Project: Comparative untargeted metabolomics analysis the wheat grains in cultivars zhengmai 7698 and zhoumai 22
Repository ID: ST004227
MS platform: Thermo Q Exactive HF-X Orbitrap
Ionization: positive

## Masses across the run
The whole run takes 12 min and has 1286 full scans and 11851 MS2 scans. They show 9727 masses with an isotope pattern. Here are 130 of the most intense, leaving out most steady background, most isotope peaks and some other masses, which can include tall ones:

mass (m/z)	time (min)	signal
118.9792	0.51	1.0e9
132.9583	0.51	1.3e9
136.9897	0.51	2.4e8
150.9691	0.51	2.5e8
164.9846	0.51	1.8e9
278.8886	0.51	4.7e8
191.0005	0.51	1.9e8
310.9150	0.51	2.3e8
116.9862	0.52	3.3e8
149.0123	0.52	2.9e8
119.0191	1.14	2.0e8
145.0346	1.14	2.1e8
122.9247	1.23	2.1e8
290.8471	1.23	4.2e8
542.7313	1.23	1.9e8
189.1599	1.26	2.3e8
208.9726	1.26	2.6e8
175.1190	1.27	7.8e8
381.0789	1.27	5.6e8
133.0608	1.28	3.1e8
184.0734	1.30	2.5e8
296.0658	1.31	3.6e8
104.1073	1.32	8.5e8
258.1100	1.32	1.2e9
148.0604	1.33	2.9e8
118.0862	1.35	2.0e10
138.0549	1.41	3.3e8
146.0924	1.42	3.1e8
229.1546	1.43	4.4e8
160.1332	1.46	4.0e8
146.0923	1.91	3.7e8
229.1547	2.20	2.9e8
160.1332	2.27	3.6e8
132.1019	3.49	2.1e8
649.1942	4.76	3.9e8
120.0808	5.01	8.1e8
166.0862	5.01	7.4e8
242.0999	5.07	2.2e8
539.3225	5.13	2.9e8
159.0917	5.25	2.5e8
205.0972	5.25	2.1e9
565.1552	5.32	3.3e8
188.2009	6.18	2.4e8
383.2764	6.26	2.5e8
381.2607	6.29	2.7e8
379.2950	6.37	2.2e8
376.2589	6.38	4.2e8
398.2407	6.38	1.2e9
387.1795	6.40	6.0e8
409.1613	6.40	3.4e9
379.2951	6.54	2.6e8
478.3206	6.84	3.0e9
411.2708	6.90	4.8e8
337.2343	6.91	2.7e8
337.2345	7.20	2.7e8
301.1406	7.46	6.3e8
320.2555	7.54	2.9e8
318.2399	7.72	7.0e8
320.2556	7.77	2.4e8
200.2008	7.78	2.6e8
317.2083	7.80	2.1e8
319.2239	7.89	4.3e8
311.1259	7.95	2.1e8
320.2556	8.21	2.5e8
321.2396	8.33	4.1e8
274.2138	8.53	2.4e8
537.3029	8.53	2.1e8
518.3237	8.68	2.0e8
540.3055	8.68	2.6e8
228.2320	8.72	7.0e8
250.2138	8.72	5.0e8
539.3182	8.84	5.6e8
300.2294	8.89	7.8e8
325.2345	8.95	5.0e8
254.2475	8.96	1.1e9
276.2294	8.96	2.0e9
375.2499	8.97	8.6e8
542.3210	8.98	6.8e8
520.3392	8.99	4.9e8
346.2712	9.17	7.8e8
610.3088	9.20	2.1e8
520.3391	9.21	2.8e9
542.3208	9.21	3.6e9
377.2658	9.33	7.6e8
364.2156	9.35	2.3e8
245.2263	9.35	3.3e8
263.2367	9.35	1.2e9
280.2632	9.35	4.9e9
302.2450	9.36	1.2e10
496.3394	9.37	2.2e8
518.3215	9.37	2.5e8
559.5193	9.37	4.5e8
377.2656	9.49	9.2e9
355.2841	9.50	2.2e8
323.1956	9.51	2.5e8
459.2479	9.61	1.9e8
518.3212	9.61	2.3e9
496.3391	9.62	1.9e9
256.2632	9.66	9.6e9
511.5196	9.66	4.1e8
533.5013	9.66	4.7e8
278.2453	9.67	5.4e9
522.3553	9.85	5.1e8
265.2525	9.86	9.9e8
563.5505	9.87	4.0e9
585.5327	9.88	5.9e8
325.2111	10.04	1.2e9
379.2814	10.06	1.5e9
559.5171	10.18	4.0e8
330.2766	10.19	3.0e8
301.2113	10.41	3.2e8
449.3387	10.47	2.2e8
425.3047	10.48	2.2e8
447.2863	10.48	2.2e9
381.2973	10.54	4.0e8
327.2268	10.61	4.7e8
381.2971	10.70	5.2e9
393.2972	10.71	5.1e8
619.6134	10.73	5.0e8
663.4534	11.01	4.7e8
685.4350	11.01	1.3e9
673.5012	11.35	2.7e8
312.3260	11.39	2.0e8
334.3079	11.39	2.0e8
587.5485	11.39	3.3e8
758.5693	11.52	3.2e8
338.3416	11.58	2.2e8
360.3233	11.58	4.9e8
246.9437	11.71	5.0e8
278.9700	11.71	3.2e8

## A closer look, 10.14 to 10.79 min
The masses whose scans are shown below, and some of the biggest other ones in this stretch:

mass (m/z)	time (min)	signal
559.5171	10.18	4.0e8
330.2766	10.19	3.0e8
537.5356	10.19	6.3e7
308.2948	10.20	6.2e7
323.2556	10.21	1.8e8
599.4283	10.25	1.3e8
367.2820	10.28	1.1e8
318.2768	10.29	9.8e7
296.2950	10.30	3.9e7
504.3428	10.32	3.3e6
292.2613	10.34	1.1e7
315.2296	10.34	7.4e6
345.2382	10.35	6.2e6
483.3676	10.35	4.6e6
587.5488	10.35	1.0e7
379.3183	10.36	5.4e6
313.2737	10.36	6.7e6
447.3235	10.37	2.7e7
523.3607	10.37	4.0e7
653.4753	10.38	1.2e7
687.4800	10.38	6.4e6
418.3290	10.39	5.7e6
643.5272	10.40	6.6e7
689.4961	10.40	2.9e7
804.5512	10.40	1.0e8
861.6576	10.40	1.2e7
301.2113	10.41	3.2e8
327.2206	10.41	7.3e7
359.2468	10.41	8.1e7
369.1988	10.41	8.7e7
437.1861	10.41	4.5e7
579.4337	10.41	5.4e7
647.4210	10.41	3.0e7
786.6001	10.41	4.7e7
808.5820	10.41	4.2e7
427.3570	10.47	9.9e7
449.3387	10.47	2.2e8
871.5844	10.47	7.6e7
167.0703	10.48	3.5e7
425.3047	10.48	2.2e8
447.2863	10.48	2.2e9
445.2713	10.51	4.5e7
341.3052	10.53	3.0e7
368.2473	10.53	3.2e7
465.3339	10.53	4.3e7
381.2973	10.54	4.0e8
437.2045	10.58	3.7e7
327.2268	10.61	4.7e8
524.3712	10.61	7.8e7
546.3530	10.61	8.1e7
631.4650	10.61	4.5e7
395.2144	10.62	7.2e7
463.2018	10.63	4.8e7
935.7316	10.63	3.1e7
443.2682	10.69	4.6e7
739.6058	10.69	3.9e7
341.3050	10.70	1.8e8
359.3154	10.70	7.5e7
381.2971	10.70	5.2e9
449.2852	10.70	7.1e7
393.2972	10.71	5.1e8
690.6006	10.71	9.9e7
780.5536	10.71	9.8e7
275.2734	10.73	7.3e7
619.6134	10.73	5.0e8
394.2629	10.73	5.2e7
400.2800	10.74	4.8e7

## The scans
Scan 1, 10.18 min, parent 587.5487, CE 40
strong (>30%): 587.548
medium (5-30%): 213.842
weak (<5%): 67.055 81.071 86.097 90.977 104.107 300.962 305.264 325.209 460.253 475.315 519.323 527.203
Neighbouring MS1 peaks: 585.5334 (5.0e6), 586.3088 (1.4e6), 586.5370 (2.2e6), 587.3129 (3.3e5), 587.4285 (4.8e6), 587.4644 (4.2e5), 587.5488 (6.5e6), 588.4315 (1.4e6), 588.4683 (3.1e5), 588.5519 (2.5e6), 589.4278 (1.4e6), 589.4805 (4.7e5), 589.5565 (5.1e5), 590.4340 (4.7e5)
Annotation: Small ions: 104.107 C5H14NO+, 86.097 C5H12N+, 81.071 C6H9+, 67.055 C5H7+. Commonly read as 104.107 (choline), though other structures fit.

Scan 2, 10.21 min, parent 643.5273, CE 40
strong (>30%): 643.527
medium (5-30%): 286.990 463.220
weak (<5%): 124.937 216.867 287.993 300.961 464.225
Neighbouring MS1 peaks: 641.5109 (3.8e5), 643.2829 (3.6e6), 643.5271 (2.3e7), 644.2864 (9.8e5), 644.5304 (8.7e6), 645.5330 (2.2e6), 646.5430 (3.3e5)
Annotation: Ion formula probably C39H72NaO5+. A better scan would help confirm this.

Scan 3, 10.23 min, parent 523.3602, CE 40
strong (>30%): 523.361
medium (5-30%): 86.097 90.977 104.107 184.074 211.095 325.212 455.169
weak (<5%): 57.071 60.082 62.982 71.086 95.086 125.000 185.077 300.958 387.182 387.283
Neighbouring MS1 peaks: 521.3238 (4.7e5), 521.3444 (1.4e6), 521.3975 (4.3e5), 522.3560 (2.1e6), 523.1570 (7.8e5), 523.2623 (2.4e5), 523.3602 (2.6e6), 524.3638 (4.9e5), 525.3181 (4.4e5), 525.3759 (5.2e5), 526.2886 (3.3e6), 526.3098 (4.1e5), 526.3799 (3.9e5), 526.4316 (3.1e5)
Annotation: Ion formula C26H53NO7P+; adduct and structure open. The selected precursor is its M+1 isotope peak. Estimated probability 0.97.

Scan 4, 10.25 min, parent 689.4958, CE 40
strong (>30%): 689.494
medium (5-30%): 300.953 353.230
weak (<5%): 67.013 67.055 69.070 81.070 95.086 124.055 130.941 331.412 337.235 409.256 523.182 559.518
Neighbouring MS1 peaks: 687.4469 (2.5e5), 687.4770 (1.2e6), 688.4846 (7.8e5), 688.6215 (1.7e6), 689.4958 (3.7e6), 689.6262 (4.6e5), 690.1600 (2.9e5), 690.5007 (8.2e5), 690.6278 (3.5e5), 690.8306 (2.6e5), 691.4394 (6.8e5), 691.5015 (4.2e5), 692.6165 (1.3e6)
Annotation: Small ions: 81.070 C6H9+, 69.070 C5H9+, 67.055 C5H7+.

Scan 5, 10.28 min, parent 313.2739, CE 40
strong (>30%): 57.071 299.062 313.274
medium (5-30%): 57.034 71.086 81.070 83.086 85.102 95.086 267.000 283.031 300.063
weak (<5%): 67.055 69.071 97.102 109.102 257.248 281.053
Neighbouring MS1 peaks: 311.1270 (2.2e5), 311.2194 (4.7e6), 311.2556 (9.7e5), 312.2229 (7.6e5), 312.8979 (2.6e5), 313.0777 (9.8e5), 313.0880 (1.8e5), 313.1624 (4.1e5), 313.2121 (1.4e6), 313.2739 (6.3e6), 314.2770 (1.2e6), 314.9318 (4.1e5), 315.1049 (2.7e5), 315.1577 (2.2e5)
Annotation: Small ions: 109.102 C8H13+, 97.102 C7H13+, 95.086 C7H11+, 85.102 C6H13+, 83.086 C6H11+, 81.070 C6H9+, 71.086 C5H11+, 69.071 C5H9+, 67.055 C5H7+, 57.034 C3H5O+.

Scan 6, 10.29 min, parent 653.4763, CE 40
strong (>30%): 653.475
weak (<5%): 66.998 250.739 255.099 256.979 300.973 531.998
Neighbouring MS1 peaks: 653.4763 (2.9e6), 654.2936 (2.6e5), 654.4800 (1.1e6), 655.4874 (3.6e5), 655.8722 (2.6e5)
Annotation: Ion formula probably C39H66NaO6+. A better scan would help confirm this.

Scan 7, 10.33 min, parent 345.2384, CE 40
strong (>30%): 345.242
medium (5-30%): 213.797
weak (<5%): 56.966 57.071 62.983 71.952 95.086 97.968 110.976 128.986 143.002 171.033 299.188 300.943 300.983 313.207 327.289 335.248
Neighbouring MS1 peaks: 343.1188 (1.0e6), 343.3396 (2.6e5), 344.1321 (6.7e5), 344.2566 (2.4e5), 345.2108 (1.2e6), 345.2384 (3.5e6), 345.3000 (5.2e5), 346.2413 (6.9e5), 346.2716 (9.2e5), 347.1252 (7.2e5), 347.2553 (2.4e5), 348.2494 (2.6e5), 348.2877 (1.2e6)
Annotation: Small ions: 95.086 C7H11+, 57.071 C4H9+.

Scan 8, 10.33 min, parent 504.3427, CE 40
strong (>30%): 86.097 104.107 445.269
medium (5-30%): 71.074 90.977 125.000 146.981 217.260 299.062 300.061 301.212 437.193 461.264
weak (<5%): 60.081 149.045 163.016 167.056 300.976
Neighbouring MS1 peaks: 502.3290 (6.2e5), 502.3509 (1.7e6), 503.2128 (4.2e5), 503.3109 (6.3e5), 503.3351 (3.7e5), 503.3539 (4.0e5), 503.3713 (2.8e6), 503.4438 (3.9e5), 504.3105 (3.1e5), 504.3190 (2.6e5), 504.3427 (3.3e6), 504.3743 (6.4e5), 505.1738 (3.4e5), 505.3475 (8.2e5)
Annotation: Mass differences fit C3H9N to 445.269. Small ions: 104.107 C5H14NO+, 86.097 C5H12N+. Commonly read as 104.107 (choline), 86.097 (leucine or isoleucine immonium), though other structures fit. Candidate ion formulas, none certain: C24H52NNaO6P+ 0.37.

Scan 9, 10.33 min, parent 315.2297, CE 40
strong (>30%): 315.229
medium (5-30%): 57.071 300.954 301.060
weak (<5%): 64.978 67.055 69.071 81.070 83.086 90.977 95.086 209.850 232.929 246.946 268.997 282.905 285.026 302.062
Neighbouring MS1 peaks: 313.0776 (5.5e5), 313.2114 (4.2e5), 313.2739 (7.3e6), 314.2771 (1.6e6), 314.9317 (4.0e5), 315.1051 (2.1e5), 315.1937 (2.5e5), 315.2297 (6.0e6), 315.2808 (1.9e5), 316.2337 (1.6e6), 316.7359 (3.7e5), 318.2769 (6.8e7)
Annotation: Ion formula C19H32NaO2+; adduct and structure open. Another ion of the same compound would help confirm this.

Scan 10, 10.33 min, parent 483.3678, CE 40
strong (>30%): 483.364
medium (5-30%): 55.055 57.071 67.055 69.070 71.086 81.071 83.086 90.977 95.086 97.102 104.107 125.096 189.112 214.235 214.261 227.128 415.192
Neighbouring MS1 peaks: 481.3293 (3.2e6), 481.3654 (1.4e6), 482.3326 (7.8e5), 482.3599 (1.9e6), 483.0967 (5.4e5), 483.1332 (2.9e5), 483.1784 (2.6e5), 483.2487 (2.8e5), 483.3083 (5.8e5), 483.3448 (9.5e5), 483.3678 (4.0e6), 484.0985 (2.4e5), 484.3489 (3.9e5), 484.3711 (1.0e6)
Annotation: Small ions: 125.096 C8H13O+, 104.107 C5H14NO+, 97.102 C7H13+, 95.086 C7H11+, 83.086 C6H11+, 81.071 C6H9+, 71.086 C5H11+, 69.070 C5H9+, 67.055 C5H7+, 57.071 C4H9+, 55.055 C4H7+. Commonly read as 104.107 (choline), though other structures fit.

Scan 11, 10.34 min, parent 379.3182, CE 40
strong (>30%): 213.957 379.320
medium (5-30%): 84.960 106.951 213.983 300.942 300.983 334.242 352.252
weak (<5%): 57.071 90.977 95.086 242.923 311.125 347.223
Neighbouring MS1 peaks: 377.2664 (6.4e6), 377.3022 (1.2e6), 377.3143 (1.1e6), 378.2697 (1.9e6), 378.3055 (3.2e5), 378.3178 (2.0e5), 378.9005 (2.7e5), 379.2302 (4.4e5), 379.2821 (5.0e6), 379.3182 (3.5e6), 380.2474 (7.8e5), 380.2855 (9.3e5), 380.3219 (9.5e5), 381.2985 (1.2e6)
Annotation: Small ions: 95.086 C7H11+, 57.071 C4H9+. The spectrum may be mixed.

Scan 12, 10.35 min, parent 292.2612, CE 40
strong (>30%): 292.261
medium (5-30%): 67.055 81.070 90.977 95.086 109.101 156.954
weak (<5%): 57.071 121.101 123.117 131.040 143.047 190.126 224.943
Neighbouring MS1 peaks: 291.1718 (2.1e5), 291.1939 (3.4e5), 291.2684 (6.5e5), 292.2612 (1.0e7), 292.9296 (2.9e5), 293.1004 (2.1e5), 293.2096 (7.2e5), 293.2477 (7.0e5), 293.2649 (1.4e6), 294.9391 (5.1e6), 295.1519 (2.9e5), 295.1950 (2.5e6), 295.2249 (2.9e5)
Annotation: Ion formula C17H35NNaO+; adduct and structure open. Another ion of the same compound would help confirm this.

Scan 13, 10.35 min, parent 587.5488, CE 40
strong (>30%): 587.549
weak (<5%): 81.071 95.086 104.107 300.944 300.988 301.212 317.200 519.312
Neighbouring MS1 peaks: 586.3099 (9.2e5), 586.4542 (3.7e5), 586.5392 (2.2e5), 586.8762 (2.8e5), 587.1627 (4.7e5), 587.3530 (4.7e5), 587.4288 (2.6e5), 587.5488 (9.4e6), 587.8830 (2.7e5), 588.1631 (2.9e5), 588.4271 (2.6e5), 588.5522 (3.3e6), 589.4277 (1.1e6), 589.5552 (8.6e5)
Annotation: Ion formula C36H72N2NaO2+; adduct and structure open. Another ion of the same compound would help confirm this.

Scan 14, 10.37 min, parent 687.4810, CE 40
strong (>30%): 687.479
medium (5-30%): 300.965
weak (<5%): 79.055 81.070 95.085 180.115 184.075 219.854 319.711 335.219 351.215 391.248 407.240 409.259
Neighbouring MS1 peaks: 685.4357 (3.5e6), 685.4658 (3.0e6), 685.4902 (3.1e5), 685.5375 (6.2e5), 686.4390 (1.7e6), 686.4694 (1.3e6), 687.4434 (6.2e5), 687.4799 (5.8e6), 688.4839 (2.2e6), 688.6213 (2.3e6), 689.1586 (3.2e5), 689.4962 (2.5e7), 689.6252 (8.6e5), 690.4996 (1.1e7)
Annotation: Small ions: 95.085 C7H11+, 81.070 C6H9+, 79.055 C6H7+.

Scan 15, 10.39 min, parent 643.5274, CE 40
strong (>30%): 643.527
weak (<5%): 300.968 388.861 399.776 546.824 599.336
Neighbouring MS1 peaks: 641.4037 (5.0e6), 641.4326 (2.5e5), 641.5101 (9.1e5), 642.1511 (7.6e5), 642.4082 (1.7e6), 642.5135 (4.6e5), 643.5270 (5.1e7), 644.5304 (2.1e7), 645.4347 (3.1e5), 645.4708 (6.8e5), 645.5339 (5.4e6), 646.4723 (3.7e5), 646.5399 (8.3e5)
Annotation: Reads as inorganic or metal-containing ion. Estimated probability 0.65.

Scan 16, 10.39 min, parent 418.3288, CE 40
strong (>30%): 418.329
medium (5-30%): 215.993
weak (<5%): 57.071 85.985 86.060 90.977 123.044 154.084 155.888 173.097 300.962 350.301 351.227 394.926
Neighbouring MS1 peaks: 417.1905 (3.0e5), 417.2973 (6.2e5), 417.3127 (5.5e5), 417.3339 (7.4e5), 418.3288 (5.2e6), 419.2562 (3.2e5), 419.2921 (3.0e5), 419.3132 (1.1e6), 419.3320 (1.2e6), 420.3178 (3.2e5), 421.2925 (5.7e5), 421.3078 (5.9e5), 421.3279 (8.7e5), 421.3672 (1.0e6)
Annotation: Small ions: 123.044 C7H7O2+, 86.060 C4H8NO+, 57.071 C4H9+.

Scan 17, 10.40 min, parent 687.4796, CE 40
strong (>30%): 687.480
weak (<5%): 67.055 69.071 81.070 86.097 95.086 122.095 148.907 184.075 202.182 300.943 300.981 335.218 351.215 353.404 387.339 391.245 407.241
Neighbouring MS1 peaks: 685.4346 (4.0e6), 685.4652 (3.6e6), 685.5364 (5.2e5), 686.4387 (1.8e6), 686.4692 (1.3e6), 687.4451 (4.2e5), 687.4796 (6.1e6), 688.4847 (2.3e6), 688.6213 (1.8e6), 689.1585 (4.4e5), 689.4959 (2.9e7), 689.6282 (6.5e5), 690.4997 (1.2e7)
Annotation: Small ions: 95.086 C7H11+, 86.097 C5H12N+, 81.070 C6H9+, 69.071 C5H9+, 67.055 C5H7+.

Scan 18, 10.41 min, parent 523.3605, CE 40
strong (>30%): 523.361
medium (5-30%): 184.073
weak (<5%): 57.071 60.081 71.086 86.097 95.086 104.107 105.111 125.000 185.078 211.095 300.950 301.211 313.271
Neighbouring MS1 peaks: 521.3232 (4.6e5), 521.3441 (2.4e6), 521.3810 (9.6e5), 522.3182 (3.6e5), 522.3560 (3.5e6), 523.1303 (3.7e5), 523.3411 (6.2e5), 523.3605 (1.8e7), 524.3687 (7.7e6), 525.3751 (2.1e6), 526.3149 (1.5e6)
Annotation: Small ions: 104.107 C5H14NO+, 95.086 C7H11+, 86.097 C5H12N+, 60.081 C3H10N+, 57.071 C4H9+. Commonly read as 104.107 (choline), though other structures fit.

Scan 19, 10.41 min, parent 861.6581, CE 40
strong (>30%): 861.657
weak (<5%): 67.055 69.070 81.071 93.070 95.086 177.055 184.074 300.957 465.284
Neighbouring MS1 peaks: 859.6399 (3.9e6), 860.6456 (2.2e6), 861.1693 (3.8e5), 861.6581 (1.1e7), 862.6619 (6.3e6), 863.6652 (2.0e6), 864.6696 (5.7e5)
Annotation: Small ions: 95.086 C7H11+, 93.070 C7H9+, 81.071 C6H9+, 69.070 C5H9+, 67.055 C5H7+.

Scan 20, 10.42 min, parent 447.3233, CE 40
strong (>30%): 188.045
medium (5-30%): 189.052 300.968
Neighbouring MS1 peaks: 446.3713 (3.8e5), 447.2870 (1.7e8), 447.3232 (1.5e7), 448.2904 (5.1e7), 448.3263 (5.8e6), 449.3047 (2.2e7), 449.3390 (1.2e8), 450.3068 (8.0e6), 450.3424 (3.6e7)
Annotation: Ion formula probably C29H44NaO2+. Another ion of the same compound would help confirm this. The spectrum may be mixed.

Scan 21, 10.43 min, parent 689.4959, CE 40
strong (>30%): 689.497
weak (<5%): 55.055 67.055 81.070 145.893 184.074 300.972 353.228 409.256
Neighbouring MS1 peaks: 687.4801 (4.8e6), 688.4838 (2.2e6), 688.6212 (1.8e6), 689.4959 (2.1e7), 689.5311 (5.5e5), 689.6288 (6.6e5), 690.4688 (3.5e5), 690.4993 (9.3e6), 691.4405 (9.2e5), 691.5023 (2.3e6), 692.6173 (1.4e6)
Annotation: Likely formula C39H70O8 ([M+Na]+, ion C39H70NaO8+). Estimated probability 0.83.
Annotated peaks: m/z 55.055 C4H7+ | m/z 67.055 C5H7+ | m/z 81.070 C6H9+ | m/z 353.228 C27H29+ | m/z 409.256 C21H38NaO6+ | m/z 689.497 C39H70NaO8+ precursor

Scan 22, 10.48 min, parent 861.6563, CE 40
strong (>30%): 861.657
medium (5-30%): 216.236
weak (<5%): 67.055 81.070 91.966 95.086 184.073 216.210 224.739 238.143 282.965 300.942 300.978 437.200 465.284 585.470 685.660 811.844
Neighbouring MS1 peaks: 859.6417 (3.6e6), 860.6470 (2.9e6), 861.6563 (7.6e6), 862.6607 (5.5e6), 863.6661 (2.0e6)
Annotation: Small ions: 95.086 C7H11+, 81.070 C6H9+, 67.055 C5H7+.

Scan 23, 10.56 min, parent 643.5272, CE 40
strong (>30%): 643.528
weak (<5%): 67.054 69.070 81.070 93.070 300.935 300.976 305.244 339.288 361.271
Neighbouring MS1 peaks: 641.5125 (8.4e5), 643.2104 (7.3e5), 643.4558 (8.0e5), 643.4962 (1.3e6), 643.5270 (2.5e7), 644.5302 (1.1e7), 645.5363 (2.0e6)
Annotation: Ion formula C39H72NaO5+; adduct and structure open.

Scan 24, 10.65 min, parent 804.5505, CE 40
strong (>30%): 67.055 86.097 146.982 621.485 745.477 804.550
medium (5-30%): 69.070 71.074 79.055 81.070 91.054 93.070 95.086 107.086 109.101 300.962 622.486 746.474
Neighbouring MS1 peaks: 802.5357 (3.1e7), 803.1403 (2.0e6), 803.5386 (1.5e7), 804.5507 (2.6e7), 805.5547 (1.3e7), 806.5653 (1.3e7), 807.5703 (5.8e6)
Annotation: A weak lead: PC 36:4, C44H80NO8P, [M+Na]+. Estimated probability 0.59.
Annotated peaks: m/z 67.055 C5H7+ | m/z 69.070 C5H9+ | m/z 79.055 C6H7+ | m/z 81.070 C6H9+ | m/z 86.097 C5H12N+ | m/z 91.054 C7H7+ | m/z 93.070 C7H9+ | m/z 95.086 C7H11+ | m/z 107.086 C8H11+ | m/z 109.101 C8H13+ | m/z 146.982 C2H5NaO4P+ | m/z 745.477 C41H71NaO8P+ (C3H9N lost) | m/z 746.474 C40H70NNaO8P+ (C4H10 lost) | m/z 804.550 C44H80NNaO8P+ precursor

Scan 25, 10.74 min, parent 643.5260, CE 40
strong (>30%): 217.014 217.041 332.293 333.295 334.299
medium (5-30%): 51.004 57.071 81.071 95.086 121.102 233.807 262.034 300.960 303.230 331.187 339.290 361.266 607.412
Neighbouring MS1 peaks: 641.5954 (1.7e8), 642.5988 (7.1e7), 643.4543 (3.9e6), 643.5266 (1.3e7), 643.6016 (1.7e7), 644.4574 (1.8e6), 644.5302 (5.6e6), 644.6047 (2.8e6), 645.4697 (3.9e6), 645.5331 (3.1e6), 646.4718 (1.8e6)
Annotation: Ion formula C39H72NaO5+; adduct and structure open. A better scan would help confirm this. The spectrum may be mixed.

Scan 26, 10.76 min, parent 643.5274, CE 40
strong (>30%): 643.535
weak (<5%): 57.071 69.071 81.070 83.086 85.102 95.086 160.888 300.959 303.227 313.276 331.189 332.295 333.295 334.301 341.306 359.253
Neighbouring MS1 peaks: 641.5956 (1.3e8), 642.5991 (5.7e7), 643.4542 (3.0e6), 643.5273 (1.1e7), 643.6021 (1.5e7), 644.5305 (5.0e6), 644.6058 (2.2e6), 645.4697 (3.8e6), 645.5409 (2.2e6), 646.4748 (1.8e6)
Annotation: Small ions: 95.086 C7H11+, 85.102 C6H13+, 83.086 C6H11+, 81.070 C6H9+, 69.071 C5H9+. The spectrum may be mixed.

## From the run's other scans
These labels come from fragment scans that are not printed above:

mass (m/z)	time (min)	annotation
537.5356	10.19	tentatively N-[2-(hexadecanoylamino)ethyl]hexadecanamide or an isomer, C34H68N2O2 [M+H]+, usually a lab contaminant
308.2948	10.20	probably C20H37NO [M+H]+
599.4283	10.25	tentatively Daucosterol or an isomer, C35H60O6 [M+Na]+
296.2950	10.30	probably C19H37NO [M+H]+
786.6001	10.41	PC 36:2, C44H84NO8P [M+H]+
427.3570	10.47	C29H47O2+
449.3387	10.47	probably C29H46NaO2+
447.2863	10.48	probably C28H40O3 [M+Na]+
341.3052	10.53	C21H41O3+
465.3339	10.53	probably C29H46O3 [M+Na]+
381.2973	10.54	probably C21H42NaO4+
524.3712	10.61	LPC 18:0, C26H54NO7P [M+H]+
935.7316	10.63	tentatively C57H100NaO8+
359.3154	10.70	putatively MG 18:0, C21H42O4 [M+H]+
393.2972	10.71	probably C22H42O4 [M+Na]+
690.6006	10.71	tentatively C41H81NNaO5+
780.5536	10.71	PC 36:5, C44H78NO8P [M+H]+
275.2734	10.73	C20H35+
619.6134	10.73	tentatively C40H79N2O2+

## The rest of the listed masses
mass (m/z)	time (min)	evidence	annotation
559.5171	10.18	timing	probably [M+Na]+ of the molecule that gives 537.5356 (tentatively N-[2-(hexadecanoylamino)ethyl]hexadecanamide or an isomer), usually a lab contaminant
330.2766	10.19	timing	probably [M+Na]+ of the molecule that gives 308.2948 (C20H37NO)
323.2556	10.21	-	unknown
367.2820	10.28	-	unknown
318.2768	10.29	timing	probably [M+Na]+ of the molecule that gives 296.2950 (C19H37NO)
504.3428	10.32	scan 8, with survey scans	probably an isotope peak of 502.3506
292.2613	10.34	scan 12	probably C17H35NNaO+
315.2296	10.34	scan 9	probably C19H32NaO2+
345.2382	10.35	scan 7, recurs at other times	unknown (perhaps background, or a peak's tail)
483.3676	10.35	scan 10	unknown
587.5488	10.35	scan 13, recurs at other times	probably C36H72N2NaO2+ (perhaps background, or a peak's tail)
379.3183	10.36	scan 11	unknown
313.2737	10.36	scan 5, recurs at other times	unknown (perhaps background, or a peak's tail)
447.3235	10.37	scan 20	tentatively C29H44NaO2+ (the spectrum may be mixed)
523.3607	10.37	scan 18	unknown
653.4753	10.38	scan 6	tentatively C39H66NaO6+
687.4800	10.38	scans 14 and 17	unknown
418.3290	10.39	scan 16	unknown
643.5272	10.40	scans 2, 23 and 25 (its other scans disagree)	tentatively C39H72NaO5+
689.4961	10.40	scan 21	probably C39H70O8 [M+Na]+
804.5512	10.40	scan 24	tentatively PC 36:4, C44H80NO8P [M+Na]+
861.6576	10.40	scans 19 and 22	unknown
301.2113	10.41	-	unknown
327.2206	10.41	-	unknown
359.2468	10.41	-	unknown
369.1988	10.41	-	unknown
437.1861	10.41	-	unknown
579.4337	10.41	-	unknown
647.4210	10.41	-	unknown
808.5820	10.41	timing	probably [M+Na]+ of the molecule that gives 786.6001 (PC 36:2)
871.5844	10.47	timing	probably [2M+Na]+ of the molecule that gives 447.2863 (C28H40O3)
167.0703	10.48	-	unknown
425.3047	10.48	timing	probably [M+H]+ of the molecule that gives 447.2863 (C28H40O3)
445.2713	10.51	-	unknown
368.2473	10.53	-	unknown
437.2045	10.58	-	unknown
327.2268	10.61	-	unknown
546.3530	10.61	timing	probably [M+Na]+ of the molecule that gives 524.3712 (LPC 18:0)
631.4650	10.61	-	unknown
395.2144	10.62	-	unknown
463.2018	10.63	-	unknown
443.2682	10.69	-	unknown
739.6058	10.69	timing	probably [2M+Na]+ of the molecule that gives 359.3154 (putatively MG 18:0)
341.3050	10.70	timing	probably [M+H-H2O]+ of the molecule that gives 359.3154 (putatively MG 18:0)
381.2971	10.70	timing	probably [M+Na]+ of the molecule that gives 359.3154 (putatively MG 18:0)
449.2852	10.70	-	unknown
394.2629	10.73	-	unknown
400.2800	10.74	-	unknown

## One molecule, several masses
- At 10.19 min, 2 masses probably come from one molecule, tentatively N-[2-(hexadecanoylamino)ethyl]hexadecanamide or an isomer (C34H68N2O2), usually a lab contaminant: 537.5356 [M+H]+ and 559.5171 [M+Na]+.
- At 10.20 min, 2 masses probably come from one molecule, C20H37NO: 308.2948 [M+H]+ and 330.2766 [M+Na]+.
- At 10.30 min, 2 masses probably come from one molecule, C19H37NO: 296.2950 [M+H]+ and 318.2768 [M+Na]+.
- At 10.41 min, 2 masses probably come from one molecule, PC 36:2 (C44H84NO8P): 786.6001 [M+H]+ and 808.5820 [M+Na]+.
- At 10.48 min, 3 masses probably come from one molecule, C28H40O3: 447.2863 [M+Na]+, 425.3047 [M+H]+ and 871.5844 [2M+Na]+.
- At 10.61 min, 2 masses probably come from one molecule, LPC 18:0 (C26H54NO7P): 524.3712 [M+H]+ and 546.3530 [M+Na]+.
- At 10.70 min, 4 masses probably come from one molecule, putatively MG 18:0 (C21H42O4): 359.3154 [M+H]+, 381.2971 [M+Na]+, 341.3050 [M+H-H2O]+ and 739.6058 [2M+Na]+.